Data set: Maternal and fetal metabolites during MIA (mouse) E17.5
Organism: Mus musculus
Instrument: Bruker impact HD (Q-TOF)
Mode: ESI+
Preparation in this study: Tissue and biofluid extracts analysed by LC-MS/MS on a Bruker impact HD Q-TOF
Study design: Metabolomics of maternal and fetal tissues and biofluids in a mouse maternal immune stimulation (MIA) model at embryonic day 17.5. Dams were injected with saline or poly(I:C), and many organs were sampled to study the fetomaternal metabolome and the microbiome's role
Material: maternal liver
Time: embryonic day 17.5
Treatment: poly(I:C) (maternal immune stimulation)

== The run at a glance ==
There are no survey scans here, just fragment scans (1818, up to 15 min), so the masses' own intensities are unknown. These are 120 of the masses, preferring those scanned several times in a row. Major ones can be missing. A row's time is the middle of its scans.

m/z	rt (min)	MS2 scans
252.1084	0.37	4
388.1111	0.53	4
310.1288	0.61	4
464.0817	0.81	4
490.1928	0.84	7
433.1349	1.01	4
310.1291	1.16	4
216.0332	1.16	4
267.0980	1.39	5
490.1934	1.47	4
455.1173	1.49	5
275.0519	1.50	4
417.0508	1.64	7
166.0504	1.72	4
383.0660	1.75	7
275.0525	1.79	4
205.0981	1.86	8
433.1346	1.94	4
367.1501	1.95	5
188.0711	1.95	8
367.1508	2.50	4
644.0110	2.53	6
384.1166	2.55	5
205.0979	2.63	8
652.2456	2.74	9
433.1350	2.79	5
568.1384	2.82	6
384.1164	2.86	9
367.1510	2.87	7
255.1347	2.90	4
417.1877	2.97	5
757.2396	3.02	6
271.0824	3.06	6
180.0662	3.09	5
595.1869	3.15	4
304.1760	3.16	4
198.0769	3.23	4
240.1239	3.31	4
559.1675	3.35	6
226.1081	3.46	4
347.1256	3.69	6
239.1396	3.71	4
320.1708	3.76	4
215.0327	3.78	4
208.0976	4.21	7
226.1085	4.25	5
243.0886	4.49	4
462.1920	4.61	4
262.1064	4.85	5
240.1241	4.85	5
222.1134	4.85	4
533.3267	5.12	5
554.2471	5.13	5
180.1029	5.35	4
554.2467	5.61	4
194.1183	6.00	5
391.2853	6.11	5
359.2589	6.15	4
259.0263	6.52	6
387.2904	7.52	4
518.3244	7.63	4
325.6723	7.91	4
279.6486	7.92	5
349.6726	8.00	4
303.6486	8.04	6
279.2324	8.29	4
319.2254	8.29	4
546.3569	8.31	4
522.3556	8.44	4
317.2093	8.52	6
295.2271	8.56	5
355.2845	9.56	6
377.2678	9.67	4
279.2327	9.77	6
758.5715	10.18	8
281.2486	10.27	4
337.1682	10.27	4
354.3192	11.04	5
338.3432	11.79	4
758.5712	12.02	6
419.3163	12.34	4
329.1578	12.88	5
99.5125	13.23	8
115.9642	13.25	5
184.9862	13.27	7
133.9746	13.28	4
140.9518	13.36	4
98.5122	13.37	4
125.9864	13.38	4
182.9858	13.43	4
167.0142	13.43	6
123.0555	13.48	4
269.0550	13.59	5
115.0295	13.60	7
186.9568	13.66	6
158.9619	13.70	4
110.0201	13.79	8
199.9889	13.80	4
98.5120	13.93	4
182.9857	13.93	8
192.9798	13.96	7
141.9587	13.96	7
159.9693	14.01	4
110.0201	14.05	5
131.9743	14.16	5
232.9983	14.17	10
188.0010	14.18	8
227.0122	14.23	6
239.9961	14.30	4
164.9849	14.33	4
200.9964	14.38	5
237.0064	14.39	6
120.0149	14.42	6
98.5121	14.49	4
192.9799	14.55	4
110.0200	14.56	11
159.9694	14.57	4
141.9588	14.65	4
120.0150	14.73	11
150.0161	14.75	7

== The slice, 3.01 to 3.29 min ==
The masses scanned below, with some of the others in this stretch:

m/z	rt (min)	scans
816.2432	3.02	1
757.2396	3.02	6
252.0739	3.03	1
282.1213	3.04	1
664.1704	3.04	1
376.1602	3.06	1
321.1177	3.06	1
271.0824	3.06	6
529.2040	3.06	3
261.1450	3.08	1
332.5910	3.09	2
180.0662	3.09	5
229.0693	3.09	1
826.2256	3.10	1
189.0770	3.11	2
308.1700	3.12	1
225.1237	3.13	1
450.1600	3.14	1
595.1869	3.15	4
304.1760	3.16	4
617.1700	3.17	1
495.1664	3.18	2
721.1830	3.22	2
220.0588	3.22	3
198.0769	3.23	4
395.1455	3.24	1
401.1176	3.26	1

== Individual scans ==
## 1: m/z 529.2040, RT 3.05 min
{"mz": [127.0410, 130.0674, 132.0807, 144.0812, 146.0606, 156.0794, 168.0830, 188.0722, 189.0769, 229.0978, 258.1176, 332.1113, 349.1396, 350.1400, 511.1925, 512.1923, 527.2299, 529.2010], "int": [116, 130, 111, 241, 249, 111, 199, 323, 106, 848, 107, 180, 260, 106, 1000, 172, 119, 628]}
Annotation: C23H33N2O12+; most likely C23H32N2O12 as [M+H]+. No structure assigned. Estimated probability 0.94.
Assigned peaks:
- 529.2010 = C23H33N2O12+ (precursor)
- 511.1925 = C23H31N2O11+ (loss of H2O)
- 349.1396 = C17H21N2O6+
- 258.1176 = C8H20NO8+
- 229.0978 = C13H13N2O2+
- 188.0722 = C11H10NO2+
- 146.0606 = C9H8NO+
- 144.0812 = C10H10N+
- 132.0807 = C9H10N+
Possible structures for C23H32N2O12 [M+H]+ (probability):
- NC(Cc1c[nH]c2ccccc12)C(=O)OC1C(OC2(CO)OC(CO)C(O)C2O)OC(CO)C(O)C1O 12%
- other 88%

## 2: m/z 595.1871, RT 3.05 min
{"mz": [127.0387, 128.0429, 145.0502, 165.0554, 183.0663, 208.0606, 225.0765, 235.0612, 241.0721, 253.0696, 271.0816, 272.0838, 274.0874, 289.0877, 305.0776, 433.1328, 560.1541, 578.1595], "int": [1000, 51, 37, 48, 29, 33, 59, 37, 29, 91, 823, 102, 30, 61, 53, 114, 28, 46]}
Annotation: Losses from the precursor: C6H10O5 to 433.1328, C12H20O10 to 271.0816. Ranked ion formulas (unconfirmed): C29H31N4O8S+, score 0.08. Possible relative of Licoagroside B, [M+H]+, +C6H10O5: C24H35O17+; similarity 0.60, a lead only.

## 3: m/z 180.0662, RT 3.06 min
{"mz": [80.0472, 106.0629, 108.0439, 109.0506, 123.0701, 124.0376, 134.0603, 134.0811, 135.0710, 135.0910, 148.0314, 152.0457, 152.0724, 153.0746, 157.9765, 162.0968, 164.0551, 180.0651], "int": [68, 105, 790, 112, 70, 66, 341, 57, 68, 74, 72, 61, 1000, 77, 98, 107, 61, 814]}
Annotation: Composition C9H10NO3+; not identified further. This scan alone may not settle the call.

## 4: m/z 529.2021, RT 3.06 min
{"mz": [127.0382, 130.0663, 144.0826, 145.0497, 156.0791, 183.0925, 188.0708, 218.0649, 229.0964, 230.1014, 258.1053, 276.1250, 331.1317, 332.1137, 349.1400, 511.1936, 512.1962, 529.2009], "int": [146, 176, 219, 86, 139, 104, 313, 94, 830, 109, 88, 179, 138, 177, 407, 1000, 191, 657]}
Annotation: C23H33N2O12+; most likely C23H32N2O12 as [M+H]+. No structure assigned. Estimated probability 0.95.
Assigned peaks:
- 529.2009 = C23H33N2O12+ (precursor)
- 511.1936 = C23H31N2O11+ (loss of H2O)
- 349.1400 = C17H21N2O6+
- 332.1137 = C17H18NO6+
- 276.1250 = C15H18NO4+
- 229.0964 = C13H13N2O2+
- 218.0649 = C8H12NO6+
- 188.0708 = C11H10NO2+
- 183.0925 = C12H11N2+
- 145.0497 = C6H9O4+
- 130.0663 = C9H8N+
- 127.0382 = C6H7O3+
Possible structures for C23H32N2O12 [M+H]+ (probability):
- NC(Cc1c[nH]c2ccccc12)C(=O)OC1C(OC2(CO)OC(CO)C(O)C2O)OC(CO)C(O)C1O 12%
- other 88%

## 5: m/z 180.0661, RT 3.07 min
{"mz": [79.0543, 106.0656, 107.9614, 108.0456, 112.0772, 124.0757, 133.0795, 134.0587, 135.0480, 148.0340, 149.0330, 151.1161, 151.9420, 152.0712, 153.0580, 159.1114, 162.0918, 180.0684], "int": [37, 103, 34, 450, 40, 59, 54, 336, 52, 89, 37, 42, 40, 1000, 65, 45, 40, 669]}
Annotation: Losses from the precursor: CO to 152.0712, C2H2O3 to 106.0656. Low-mass fragments fit 108.0456 C6H6NO+, 106.0656 C7H8N+.

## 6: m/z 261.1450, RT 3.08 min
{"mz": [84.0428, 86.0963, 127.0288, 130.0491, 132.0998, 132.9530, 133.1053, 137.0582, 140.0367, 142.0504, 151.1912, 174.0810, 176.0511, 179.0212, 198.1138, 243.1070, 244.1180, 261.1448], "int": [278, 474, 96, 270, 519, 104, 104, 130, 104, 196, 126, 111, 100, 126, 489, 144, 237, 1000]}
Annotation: Composition C11H21N2O5+; not identified further.

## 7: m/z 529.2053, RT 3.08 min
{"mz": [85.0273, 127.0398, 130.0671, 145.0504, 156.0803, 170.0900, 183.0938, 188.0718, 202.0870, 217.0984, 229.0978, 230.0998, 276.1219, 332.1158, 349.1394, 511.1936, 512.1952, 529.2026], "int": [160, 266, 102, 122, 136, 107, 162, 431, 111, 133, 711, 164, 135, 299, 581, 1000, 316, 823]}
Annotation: C23H33N2O12+; most likely C23H32N2O12 as [M+H]+. No structure assigned. Estimated probability 0.95.
Assigned peaks:
- 529.2026 = C23H33N2O12+ (precursor)
- 511.1936 = C23H31N2O11+ (loss of H2O)
- 349.1394 = C17H21N2O6+
- 276.1219 = C15H18NO4+
- 229.0978 = C13H13N2O2+
- 217.0984 = C12H13N2O2+
- 202.0870 = C12H12NO2+
- 188.0718 = C11H10NO2+
- 156.0803 = C11H10N+
- 145.0504 = C6H9O4+
- 127.0398 = C6H7O3+
- 85.0273 = C4H5O2+
Possible structures for C23H32N2O12 [M+H]+ (probability):
- NC(Cc1c[nH]c2ccccc12)C(=O)OC1C(OC2(CO)OC(CO)C(O)C2O)OC(CO)C(O)C1O 12%
- other 88%

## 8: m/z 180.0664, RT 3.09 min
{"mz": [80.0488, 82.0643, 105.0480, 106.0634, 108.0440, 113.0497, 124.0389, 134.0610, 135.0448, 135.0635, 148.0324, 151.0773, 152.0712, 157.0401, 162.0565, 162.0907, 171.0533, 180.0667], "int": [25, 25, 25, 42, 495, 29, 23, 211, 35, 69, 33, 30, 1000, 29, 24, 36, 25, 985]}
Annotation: Composition C9H10NO3+; not identified further. Estimated probability 1.00.
Assigned peaks:
- 180.0667 = C9H10NO3+ (precursor)
- 152.0712 = C8H10NO2+ (loss of CO)
- 134.0610 = C8H8NO+ (loss of CH2O2)
- 108.0440 = C6H6NO+ (loss of C3H4O2)
Possible structures for C9H9NO3 [M+H]+ (probability):
- CC1C(=O)OCc2ccc(C=O)n21 10%
- other 90%

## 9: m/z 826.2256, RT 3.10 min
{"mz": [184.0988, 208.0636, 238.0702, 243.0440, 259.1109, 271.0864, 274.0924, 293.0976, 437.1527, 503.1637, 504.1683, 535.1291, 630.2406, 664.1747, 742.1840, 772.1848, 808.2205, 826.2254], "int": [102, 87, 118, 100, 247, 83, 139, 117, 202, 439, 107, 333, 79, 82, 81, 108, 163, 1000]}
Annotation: Losses from the precursor: H2O to 808.2205, C6H10O5 to 664.1747.

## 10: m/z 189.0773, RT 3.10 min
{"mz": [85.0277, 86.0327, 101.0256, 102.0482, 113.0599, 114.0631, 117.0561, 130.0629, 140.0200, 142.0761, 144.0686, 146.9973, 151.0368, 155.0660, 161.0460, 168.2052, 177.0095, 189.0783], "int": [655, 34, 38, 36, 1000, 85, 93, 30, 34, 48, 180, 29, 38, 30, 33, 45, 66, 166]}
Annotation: Ranked ion formulas (unconfirmed): C9H9N4O+, score 0.30; C8H13O5+, score 0.25.

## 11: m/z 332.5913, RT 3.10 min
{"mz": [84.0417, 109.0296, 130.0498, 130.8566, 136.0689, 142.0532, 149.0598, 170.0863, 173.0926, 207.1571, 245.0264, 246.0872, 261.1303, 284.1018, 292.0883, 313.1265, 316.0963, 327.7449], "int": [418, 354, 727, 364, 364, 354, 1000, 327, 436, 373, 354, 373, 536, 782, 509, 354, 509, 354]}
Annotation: Low-mass fragments fit 130.0498 C5H8NO3+, 109.0296 C6H5O2+.

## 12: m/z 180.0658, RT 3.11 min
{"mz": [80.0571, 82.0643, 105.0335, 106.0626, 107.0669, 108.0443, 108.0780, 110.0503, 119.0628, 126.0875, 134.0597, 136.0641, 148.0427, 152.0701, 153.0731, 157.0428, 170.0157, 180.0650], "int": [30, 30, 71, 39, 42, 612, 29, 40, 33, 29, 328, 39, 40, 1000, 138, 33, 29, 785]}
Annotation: C9H10NO3+; most likely C9H9NO3 as [M+H]+. No structure assigned. Estimated probability 0.87.
Assigned peaks:
- 180.0650 = C9H10NO3+ (precursor)
- 152.0701 = C8H10NO2+ (loss of CO)
- 134.0597 = C8H8NO+ (loss of CH2O2)
- 108.0443 = C6H6NO+ (loss of C3H4O2)
- 105.0335 = C7H5O+ (loss of C2H5NO2)

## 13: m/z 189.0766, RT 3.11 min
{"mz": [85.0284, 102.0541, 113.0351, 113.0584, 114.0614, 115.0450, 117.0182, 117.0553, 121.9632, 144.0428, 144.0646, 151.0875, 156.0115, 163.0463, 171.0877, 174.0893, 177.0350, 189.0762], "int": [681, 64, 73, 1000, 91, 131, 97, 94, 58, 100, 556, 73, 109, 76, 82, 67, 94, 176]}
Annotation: Low-mass fragments fit 117.0553 C5H9O3+, 85.0284 C4H5O2+.

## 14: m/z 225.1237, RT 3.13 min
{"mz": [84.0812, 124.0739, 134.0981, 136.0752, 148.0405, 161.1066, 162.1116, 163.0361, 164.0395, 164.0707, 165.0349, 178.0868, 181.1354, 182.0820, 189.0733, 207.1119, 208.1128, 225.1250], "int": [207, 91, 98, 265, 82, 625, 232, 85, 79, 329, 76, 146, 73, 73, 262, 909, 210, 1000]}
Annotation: C11H17N2O3+; most likely C11H16N2O3 as [M+H]+. No structure assigned. Estimated probability 0.90.
Assigned peaks:
- 225.1250 = C11H17N2O3+ (precursor)
- 207.1119 = C11H15N2O2+ (loss of H2O)
- 182.0820 = C9H12NO3+ (loss of C2H5N)
- 181.1354 = C10H17N2O+ (loss of CO2)
- 178.0868 = C10H12NO2+ (loss of CH5NO)
- 164.0707 = C9H10NO2+ (loss of C2H7NO)
- 161.1066 = C10H13N2+ (loss of CH2O2 + H2O)
- 148.0405 = C8H6NO2+
- 136.0752 = C8H10NO+ (loss of C3H7NO2)
- 84.0812 = C5H10N+

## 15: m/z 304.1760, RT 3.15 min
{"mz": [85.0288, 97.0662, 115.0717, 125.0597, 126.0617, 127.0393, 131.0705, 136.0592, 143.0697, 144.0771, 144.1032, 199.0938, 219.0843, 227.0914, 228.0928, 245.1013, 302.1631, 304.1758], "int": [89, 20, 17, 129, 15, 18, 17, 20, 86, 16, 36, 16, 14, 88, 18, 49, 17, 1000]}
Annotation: acylcarnitine; CAR 7:1;O2; C14H25NO6; [M+H]+.
Assigned peaks:
- 304.1758 = C14H26NO6+ (precursor)
- 245.1013 = C11H17O6+ (loss of C3H9N)
- 227.0914 = C11H15O5+
- 144.1032 = C7H14NO2+
- 143.0697 = C7H11O3+
- 131.0705 = C6H11O3+
- 127.0393 = C6H7O3+
- 125.0597 = C7H9O2+
- 97.0662 = C6H9O+
- 85.0288 = C4H5O2+

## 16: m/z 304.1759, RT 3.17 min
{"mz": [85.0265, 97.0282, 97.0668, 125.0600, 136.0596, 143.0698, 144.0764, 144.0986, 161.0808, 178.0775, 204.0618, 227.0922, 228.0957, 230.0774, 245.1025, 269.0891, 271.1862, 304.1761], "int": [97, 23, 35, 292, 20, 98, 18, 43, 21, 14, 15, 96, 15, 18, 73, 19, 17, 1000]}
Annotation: Composition C14H26NO6+; not identified further. Estimated probability 1.00. Likely class: Fatty Acyls.
Assigned peaks:
- 304.1761 = C14H26NO6+ (precursor)
- 245.1025 = C11H17O6+ (loss of C3H9N)
- 227.0922 = C11H15O5+
- 161.0808 = C7H13O4+
- 143.0698 = C7H11O3+
- 136.0596 = C4H10NO4+
- 125.0600 = C7H9O2+
- 97.0282 = C5H5O2+

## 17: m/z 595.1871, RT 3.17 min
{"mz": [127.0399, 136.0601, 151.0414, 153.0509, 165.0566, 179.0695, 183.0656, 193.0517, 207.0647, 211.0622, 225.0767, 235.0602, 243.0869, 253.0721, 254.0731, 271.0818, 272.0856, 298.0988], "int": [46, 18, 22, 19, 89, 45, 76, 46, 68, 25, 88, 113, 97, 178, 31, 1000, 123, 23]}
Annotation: Best ion formula, uncertain: C24H35O17+. Estimated probability 0.69.
Assigned peaks:
- 271.0818 = C12H15O7+
- 253.0721 = C12H13O6+
- 243.0869 = C11H15O6+
- 235.0602 = C12H11O5+
- 225.0767 = C11H13O5+
- 207.0647 = C11H11O4+
- 183.0656 = C9H11O4+
- 179.0695 = C10H11O3+
- 127.0399 = C6H7O3+

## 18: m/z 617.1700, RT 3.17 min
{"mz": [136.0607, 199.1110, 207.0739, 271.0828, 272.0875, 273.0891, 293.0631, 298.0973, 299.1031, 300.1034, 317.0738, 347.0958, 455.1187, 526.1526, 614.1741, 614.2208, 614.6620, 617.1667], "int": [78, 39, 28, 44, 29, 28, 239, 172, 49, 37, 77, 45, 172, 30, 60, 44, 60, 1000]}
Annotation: Best ion formula, uncertain: C24H34NaO17+. Estimated probability 0.57.
Assigned peaks:
- 617.1667 = C24H34NaO17+ (precursor)
- 317.0738 = C9H17O12+
- 293.0631 = C12H14NaO7+
- 271.0828 = C12H15O7+

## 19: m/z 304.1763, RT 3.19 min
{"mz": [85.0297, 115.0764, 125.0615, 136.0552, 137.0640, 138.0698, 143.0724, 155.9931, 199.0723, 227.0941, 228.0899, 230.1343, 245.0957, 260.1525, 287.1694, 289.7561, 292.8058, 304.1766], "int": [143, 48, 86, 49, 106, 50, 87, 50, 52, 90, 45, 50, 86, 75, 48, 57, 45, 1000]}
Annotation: Composition C14H26NO6+; not identified further. This scan alone may not settle the call.

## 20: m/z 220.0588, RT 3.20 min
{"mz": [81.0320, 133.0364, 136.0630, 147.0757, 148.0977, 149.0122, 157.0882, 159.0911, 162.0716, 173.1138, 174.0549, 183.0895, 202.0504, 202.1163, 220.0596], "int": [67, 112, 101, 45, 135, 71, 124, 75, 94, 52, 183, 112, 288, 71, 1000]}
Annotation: Composition C9H11NNaO4+; not identified further. This ion alone may not settle the call.

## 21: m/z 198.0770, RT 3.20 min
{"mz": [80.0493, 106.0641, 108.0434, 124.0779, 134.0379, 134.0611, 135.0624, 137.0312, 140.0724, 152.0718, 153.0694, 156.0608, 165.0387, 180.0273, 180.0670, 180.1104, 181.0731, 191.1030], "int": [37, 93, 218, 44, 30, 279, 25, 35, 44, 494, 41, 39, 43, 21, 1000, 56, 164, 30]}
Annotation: C9H12NO4+; most likely C9H11NO4 as [M+H]+. No structure assigned. Estimated probability 0.94.
Assigned peaks:
- 180.0670 = C9H10NO3+ (loss of H2O)
- 152.0718 = C8H10NO2+ (loss of CH2O2)
- 134.0611 = C8H8NO+ (loss of CH2O2 + H2O)
- 108.0434 = C6H6NO+ (loss of C3H6O3)
- 106.0641 = C7H8N+ (loss of C2H4O4)
Possible structures for C9H11NO4 [M+H]+ (probability):
- 2-[2-formyl-5-(hydroxymethyl)pyrrol-1-yl]propanoic acid, CC(C(=O)O)n1c(C=O)ccc1CO (in silico) 7%
- alapyridaine, CC(C(=O)[O-])[n+]1cc(O)ccc1CO 4%
- other 89%

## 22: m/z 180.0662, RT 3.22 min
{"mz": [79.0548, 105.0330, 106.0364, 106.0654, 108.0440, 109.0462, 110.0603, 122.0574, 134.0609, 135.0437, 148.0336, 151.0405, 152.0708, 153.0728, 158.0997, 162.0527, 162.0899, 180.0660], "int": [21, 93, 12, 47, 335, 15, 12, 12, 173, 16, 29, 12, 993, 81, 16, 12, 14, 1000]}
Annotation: Composition C9H10NO3+; not identified further. Estimated probability 1.00.
Assigned peaks:
- 180.0660 = C9H10NO3+ (precursor)
- 152.0708 = C8H10NO2+ (loss of CO)
- 134.0609 = C8H8NO+ (loss of CH2O2)
- 108.0440 = C6H6NO+ (loss of C3H4O2)
- 106.0654 = C7H8N+ (loss of C2H2O3)
- 105.0330 = C7H5O+ (loss of C2H5NO2)

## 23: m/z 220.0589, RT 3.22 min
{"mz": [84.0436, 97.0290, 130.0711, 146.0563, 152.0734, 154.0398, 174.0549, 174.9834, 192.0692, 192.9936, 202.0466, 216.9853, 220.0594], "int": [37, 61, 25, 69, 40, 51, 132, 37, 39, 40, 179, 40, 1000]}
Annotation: Comes out with scan 21, and the two masses fit one molecule, C9H11NO4, as [M+H]+ there and [M+Na]+ here. So this ion is probably C9H11NNaO4+.

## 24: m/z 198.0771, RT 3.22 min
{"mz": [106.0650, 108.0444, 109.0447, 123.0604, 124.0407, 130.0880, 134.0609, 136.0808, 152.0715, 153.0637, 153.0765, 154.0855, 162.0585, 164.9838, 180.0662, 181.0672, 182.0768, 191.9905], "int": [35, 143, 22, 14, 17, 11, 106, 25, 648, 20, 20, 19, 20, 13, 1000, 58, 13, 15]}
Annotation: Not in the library, but it fragments like DIBOA (O=C1C(O)Oc2ccccc2N1O) offset by +16.0313 = +CH4. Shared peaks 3, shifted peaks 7. So [M+H]+ of C9H11NO4. Treat the relationship as a lead only.
Assigned peaks:
- 180.0662 = C9H10NO3+ (loss of H2O)
- 154.0855 = C8H12NO2+ (loss of CO2)
- 152.0715 = C8H10NO2+ (loss of CH2O2)
- 134.0609 = C8H8NO+ (loss of CH2O2 + H2O)
- 108.0444 = C6H6NO+ (loss of C3H6O3)
- 106.0650 = C7H8N+ (loss of C2H4O4)

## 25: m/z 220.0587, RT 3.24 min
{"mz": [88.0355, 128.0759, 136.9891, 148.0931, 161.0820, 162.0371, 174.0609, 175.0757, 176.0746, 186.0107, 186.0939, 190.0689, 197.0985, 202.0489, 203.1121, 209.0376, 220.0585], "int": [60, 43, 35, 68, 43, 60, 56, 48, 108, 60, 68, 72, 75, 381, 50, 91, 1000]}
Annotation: Comes out with scan 21, and together they fit one molecule, C9H11NO4, as [M+H]+ there and [M+Na]+ here. That would make the ion C9H11NNaO4+.

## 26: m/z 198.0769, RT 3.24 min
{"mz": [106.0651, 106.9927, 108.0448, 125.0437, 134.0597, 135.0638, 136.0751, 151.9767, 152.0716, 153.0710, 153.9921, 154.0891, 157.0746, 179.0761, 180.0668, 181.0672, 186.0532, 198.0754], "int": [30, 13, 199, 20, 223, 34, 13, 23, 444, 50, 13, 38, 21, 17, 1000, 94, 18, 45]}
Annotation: C9H12NO4+; most likely C9H11NO4 as [M+H]+. No structure assigned. Estimated probability 0.96.
Assigned peaks:
- 198.0754 = C9H12NO4+ (precursor)
- 180.0668 = C9H10NO3+ (loss of H2O)
- 152.0716 = C8H10NO2+ (loss of CH2O2)
- 134.0597 = C8H8NO+ (loss of CH2O2 + H2O)
- 108.0448 = C6H6NO+ (loss of C3H6O3)
Possible structures for C9H11NO4 [M+H]+ (probability):
- 2-[2-formyl-5-(hydroxymethyl)pyrrol-1-yl]propanoic acid, CC(C(=O)O)n1c(C=O)ccc1CO (in silico) 7%
- alapyridaine, CC(C(=O)[O-])[n+]1cc(O)ccc1CO 4%
- other 89%

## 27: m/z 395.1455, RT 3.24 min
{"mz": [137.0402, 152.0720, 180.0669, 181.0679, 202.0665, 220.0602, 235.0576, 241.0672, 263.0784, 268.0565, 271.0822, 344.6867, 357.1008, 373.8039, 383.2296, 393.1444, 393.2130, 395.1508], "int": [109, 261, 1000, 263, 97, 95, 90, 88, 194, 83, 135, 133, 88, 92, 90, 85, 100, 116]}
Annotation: Comes out with scan 21, and together they fit one molecule, C9H11NO4, as [M+H]+ there and [2M+H]+ here. Going by this scan only: Low-mass fragments fit 152.0720 C8H10NO2+.

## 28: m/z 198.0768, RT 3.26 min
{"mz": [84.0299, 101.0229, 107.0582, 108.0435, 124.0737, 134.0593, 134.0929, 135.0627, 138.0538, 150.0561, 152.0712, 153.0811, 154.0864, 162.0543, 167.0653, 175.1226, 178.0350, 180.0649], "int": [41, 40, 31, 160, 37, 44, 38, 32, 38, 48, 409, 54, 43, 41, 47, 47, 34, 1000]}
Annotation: C9H12NO4+; most likely C9H11NO4 as [M+H]+. No structure assigned. Estimated probability 0.92.
Assigned peaks:
- 180.0649 = C9H10NO3+ (loss of H2O)
- 162.0543 = C9H8NO2+ (loss of 2 H2O)
- 154.0864 = C8H12NO2+ (loss of CO2)
- 152.0712 = C8H10NO2+ (loss of CH2O2)
- 150.0561 = C8H8NO2+ (loss of CH4O2)
- 134.0593 = C8H8NO+ (loss of CH2O2 + H2O)
- 108.0435 = C6H6NO+ (loss of C3H6O3)
Possible structures for C9H11NO4 [M+H]+ (probability):
- 2-[2-formyl-5-(hydroxymethyl)pyrrol-1-yl]propanoic acid, CC(C(=O)O)n1c(C=O)ccc1CO (in silico) 7%
- alapyridaine, CC(C(=O)[O-])[n+]1cc(O)ccc1CO 4%
- other 89%

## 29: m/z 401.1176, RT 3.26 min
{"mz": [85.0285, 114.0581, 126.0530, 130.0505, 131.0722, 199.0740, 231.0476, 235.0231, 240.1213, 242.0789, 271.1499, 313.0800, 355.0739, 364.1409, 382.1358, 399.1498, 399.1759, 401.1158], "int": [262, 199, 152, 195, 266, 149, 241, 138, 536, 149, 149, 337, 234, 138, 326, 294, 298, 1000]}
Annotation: Losses from the precursor: C2H6O to 355.0739. Low-mass fragments fit 130.0505 C5H8NO3+, 85.0285 C4H5O2+.

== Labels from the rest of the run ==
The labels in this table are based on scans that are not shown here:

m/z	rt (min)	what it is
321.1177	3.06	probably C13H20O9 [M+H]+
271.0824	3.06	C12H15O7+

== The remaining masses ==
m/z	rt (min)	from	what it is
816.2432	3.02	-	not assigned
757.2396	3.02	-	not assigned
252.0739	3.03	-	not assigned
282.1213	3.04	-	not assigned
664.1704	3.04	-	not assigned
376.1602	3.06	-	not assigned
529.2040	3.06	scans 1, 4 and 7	probably C23H32N2O12 [M+H]+
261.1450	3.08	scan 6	probably C11H21N2O5+
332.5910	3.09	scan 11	not assigned
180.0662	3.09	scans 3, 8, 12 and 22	probably C9H9NO3 [M+H]+
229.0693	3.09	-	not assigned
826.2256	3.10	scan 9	not assigned
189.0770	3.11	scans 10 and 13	not assigned
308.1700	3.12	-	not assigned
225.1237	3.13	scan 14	probably C11H16N2O3 [M+H]+
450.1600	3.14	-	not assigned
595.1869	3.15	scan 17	tentatively C24H35O17+
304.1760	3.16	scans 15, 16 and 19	CAR 7:1;O2, C14H25NO6 [M+H]+
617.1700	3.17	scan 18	tentatively C24H34NaO17+
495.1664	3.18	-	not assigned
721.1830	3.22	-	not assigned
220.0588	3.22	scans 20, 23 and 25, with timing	probably [M+Na]+ of the molecule that gives 198.0769 (C9H11NO4)
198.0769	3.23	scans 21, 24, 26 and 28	probably C9H11NO4 [M+H]+
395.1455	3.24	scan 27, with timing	probably [2M+H]+ of the molecule that gives 198.0769 (C9H11NO4)
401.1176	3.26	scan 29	not assigned

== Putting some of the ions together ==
- At 3.23 min, 3 masses probably come from one molecule, C9H11NO4: 198.0769 [M+H]+, 220.0588 [M+Na]+ and 395.1455 [2M+H]+.